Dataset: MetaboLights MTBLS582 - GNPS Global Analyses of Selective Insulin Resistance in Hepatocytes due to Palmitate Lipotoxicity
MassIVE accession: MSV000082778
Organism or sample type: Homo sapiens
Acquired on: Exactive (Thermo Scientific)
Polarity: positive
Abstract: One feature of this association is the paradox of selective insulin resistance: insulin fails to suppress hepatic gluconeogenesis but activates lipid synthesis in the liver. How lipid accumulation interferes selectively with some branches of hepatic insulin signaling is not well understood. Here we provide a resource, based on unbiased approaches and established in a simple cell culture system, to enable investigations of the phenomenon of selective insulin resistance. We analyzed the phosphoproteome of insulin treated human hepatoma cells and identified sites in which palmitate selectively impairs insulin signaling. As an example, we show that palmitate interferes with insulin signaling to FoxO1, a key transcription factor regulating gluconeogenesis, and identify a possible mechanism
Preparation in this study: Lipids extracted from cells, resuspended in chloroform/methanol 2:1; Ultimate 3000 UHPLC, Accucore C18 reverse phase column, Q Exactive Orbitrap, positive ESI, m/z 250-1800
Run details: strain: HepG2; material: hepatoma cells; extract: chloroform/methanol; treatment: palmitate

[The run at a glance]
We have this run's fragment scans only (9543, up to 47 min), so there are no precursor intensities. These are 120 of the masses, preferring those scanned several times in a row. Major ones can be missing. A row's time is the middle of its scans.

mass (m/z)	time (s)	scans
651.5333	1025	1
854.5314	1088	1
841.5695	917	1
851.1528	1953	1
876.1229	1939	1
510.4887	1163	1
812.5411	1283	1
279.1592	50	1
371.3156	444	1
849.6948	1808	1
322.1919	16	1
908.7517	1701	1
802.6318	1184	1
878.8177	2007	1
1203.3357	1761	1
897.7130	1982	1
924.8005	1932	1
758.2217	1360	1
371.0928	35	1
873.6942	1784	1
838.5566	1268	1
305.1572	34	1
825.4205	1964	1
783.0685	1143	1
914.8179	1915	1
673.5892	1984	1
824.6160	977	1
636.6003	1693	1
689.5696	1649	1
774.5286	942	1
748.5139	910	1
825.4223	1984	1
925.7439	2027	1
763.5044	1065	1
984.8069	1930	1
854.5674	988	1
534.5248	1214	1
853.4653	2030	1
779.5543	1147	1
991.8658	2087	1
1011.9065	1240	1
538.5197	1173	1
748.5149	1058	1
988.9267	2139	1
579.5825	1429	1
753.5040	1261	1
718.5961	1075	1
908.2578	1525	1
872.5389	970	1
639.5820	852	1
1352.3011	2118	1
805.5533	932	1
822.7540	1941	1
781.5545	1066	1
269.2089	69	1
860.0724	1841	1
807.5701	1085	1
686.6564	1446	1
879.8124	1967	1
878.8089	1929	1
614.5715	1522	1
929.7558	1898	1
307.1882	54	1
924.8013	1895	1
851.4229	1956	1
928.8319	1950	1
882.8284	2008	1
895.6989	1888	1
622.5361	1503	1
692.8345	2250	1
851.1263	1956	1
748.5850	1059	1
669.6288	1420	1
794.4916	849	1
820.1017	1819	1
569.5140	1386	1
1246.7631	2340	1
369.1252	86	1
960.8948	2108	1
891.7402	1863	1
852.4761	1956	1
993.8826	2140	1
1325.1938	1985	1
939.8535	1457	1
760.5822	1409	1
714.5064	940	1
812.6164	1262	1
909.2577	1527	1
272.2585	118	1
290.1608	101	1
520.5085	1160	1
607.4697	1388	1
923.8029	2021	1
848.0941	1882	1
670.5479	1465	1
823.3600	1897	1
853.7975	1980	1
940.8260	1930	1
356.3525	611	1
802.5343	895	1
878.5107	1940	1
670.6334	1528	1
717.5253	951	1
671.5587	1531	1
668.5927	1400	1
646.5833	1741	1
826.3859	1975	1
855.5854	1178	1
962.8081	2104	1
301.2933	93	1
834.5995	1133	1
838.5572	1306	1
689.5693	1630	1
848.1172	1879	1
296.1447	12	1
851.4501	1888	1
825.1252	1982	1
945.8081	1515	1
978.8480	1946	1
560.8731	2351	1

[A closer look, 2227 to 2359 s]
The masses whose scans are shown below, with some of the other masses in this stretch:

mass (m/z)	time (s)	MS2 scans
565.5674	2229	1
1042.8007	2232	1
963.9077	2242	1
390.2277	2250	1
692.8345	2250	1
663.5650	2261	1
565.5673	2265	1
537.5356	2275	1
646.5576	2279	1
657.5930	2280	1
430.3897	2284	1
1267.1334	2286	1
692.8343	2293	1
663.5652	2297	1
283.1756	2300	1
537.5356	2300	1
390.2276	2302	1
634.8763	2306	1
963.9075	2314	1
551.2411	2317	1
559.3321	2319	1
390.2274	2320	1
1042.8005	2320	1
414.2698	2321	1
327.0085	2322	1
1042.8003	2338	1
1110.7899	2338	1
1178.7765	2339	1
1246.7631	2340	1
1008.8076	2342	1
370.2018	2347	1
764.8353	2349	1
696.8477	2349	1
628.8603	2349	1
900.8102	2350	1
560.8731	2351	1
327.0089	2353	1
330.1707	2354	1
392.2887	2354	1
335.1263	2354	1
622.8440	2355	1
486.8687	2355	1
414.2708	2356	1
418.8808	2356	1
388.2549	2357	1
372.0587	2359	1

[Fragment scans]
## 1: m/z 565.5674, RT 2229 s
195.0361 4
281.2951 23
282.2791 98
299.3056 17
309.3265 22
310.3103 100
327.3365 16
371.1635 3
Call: Ion formula C36H73N2O2+; adduct and structure open.

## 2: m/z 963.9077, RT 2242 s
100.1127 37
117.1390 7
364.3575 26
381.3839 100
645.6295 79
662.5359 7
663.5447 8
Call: Fragments with one fitting formula: 117.1390 C6H17N2+, 100.1127 C6H14N+.

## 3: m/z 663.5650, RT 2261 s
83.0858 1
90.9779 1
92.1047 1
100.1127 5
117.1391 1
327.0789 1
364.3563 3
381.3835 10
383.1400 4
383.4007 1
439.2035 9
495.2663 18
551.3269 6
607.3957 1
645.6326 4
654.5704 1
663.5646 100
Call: Fragments with one fitting formula: 117.1391 C6H17N2+, 100.1127 C6H14N+.

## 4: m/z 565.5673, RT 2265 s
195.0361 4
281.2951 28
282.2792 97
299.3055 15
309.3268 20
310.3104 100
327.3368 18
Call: Ion formula C36H73N2O2+; adduct and structure open.

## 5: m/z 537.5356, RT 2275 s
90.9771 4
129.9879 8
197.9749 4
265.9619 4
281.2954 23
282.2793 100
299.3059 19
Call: Ion formula C34H69N2O2+; adduct and structure open.

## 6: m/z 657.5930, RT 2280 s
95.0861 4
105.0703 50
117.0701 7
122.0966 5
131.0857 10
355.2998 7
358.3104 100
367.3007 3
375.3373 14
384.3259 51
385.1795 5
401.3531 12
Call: Tentative composition C42H77N2O3+.

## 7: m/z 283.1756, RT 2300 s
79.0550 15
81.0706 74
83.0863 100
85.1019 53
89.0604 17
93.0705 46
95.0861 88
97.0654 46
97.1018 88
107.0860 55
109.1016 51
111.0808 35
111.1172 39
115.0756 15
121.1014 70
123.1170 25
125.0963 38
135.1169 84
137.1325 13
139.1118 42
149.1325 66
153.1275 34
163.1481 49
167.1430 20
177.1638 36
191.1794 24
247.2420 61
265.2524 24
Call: Likely Hexaethylene glycol, OCCOCCOCCOCCOCCOCCO (C12H26O7, [M+H]+).
Possible structures for C12H26O7 [M+H]+ (probability): Hexaethylene glycol, OCCOCCOCCOCCOCCOCCO (0.84) | other (0.16)
Annotated peaks: m/z 167.1430 C11H19O+ | m/z 153.1275 C10H17O+ | m/z 149.1325 C11H17+ | m/z 139.1118 C9H15O+ | m/z 137.1325 C10H17+ | m/z 135.1169 C10H15+ | m/z 125.0963 C8H13O+ | m/z 123.1170 C9H15+ | m/z 121.1014 C9H13+ | m/z 115.0756 C6H11O2+ | m/z 111.1172 C8H15+ | m/z 111.0808 C7H11O+ | m/z 109.1016 C8H13+ | m/z 107.0860 C8H11+ | m/z 97.1018 C7H13+ | m/z 97.0654 C6H9O+ | m/z 95.0861 C7H11+ | m/z 93.0705 C7H9+ | m/z 89.0604 C4H9O2+ (*CCOCCO) | m/z 85.1019 C6H13+ | m/z 83.0863 C6H11+ | m/z 81.0706 C6H9+ | m/z 79.0550 C6H7+

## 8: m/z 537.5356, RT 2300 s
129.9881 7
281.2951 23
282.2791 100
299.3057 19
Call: Ion formula C34H69N2O2+; adduct and structure open.

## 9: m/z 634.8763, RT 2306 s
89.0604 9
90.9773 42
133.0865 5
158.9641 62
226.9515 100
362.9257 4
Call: Likely salt cluster ion.

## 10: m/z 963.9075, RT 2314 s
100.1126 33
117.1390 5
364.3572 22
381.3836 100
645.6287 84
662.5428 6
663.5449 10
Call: Fragments with one fitting formula: 117.1390 C6H17N2+, 100.1126 C6H14N+.

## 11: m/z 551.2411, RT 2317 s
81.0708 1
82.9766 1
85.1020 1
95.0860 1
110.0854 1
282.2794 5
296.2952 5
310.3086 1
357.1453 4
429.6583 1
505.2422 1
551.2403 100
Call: Fragments with one fitting formula: 95.0860 C7H11+, 85.1020 C6H13+, 81.0708 C6H9+.

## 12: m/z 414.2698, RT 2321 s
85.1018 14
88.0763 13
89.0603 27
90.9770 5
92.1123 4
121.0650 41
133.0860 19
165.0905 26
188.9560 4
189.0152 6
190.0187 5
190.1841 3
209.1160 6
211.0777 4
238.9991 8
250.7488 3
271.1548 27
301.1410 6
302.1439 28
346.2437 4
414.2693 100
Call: Tentative composition C18H40NO9+. This spectrum alone may not be enough to confirm it.

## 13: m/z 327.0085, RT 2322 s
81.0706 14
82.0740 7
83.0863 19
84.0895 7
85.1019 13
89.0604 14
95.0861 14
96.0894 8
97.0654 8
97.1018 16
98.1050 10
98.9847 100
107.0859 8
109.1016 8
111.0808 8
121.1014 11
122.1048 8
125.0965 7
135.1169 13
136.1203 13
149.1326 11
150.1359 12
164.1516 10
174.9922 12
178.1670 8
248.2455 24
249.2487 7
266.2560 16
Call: Likely formula C9H18Cl3O4P ([M+H]+, ion C9H19Cl3O4P+).

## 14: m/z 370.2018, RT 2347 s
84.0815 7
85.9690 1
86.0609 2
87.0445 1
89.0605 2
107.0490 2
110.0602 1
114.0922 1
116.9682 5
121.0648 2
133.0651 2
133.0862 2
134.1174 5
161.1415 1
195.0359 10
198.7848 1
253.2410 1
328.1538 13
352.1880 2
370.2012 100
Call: Fragments with one fitting formula: 133.0862 C6H13O3+, 114.0922 C6H12NO+, 110.0602 C6H8NO+, 89.0605 C4H9O2+, 87.0445 C4H7O2+, 86.0609 C4H8NO+, 84.0815 C5H10N+.

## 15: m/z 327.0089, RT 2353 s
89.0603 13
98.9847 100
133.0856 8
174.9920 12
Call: Tentative composition C9H19Cl3O4P+.

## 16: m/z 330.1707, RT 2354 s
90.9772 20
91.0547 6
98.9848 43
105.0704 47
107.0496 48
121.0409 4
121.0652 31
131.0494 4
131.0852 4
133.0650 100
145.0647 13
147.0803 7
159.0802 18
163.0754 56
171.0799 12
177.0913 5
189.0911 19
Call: Tentatively c1cc(OCC2CO2)ccc1Cc1ccc(OCC2CO2)cc1 or a related isomer (C19H20O4, [M+NH4]+). Class: Benzene and substituted derivatives.
Possible structures for C19H20O4 [M+NH4]+ (probability): c1cc(OCC2CO2)ccc1Cc1ccc(OCC2CO2)cc1 (0.18) | c1ccc(OCC2CO2)c(Cc2ccccc2OCC2CO2)c1 (0.12) | c1ccc(OCC2CO2)c(Cc2ccc(OCC3CO3)cc2)c1 (0.07) | other (0.63)
Annotated peaks: m/z 189.0911 C12H13O2+ | m/z 177.0913 C11H13O2+ | m/z 163.0754 C10H11O2+ | m/z 159.0802 C11H11O+ | m/z 147.0803 C10H11O+ | m/z 145.0647 C10H9O+ | m/z 133.0650 C9H9O+ | m/z 131.0852 C10H11+ | m/z 121.0652 C8H9O+ | m/z 107.0496 C7H7O+ | m/z 105.0704 C8H9+ | m/z 91.0547 C7H7+

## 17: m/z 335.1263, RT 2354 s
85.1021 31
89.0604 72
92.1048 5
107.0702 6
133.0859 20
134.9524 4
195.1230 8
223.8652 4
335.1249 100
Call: Likely formula C19H20O4 ([M+Na]+, ion C19H20NaO4+). This ion alone may not settle the call.
Annotated peaks: m/z 335.1249 C19H20NaO4+ precursor | m/z 107.0702 C4H11O3+ | m/z 85.1021 C6H13+

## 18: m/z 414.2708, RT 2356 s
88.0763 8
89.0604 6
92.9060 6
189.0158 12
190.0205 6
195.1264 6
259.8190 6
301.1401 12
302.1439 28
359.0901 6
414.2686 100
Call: Fragments with one fitting formula: 89.0604 C4H9O2+, 88.0763 C4H10NO+.

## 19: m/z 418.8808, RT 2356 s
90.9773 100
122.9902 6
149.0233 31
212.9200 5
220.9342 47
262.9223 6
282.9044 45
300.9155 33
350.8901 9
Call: Likely inorganic or metal-containing ion.

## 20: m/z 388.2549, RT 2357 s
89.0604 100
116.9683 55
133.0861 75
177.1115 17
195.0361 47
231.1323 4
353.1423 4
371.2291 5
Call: Likely Octaethylene glycol, OCCOCCOCCOCCOCCOCCOCCOCCO (C16H34O9, [M+NH4]+). Class: Organooxygen compounds.
Possible structures for C16H34O9 [M+NH4]+ (probability): Octaethylene glycol, OCCOCCOCCOCCOCCOCCOCCOCCO (0.79) | other (0.21)
Annotated peaks: m/z 371.2291 C16H35O9+ (loss of NH3) | m/z 133.0861 C6H13O3+ (*CCOCCOCCO) | m/z 89.0604 C4H9O2+ (*CCOCCO)

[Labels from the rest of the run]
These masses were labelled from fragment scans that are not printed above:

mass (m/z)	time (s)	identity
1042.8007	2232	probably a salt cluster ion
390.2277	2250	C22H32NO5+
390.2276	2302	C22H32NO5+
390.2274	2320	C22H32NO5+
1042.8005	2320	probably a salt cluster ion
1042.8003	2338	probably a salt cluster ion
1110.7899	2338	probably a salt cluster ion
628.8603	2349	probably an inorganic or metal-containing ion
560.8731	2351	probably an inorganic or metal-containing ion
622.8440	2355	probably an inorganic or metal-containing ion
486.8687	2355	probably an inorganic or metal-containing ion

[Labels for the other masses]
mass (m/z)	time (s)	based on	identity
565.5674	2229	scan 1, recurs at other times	probably C36H73N2O2+ (perhaps background, or a peak's tail)
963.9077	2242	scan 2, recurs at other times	not assigned (perhaps background, or a peak's tail)
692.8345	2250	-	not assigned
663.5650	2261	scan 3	not assigned
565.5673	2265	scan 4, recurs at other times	probably C36H73N2O2+ (perhaps background, or a peak's tail)
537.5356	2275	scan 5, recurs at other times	probably C34H69N2O2+ (perhaps background, or a peak's tail)
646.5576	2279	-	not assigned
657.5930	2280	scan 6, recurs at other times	tentatively C42H77N2O3+ (perhaps background, or a peak's tail)
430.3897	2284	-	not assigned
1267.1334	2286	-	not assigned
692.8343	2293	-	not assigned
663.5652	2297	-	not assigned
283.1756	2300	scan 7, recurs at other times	likely Hexaethylene glycol, C12H26O7 [M+H]+, usually a lab contaminant (perhaps background, or a peak's tail)
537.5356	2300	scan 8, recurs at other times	probably C34H69N2O2+ (perhaps background, or a peak's tail)
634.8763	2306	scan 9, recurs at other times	probably a salt cluster ion (perhaps background, or a peak's tail)
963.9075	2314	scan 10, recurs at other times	not assigned (perhaps background, or a peak's tail)
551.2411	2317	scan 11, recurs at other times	not assigned (perhaps background, or a peak's tail)
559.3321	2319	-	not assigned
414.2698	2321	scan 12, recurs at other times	tentatively C18H40NO9+ (perhaps background, or a peak's tail)
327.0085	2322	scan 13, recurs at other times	probably C9H18Cl3O4P [M+H]+ (perhaps background, or a peak's tail)
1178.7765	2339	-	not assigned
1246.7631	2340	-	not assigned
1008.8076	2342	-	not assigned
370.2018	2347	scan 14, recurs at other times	not assigned (perhaps background, or a peak's tail)
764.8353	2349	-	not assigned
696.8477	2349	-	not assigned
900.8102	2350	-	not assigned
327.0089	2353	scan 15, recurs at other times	tentatively C9H19Cl3O4P+ (perhaps background, or a peak's tail)
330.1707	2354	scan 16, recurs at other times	tentatively c1cc(OCC2CO2)ccc1Cc1ccc(OCC2CO2)cc1 or an isomer, C19H20O4 [M+NH4]+, usually a lab contaminant (perhaps background, or a peak's tail)
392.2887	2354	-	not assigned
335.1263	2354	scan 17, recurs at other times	probably C19H20O4 [M+Na]+ (perhaps background, or a peak's tail)
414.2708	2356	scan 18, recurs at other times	not assigned (perhaps background, or a peak's tail)
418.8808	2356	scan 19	probably an inorganic or metal-containing ion
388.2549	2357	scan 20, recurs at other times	likely Octaethylene glycol, C16H34O9 [M+NH4]+, usually a lab contaminant (perhaps background, or a peak's tail)
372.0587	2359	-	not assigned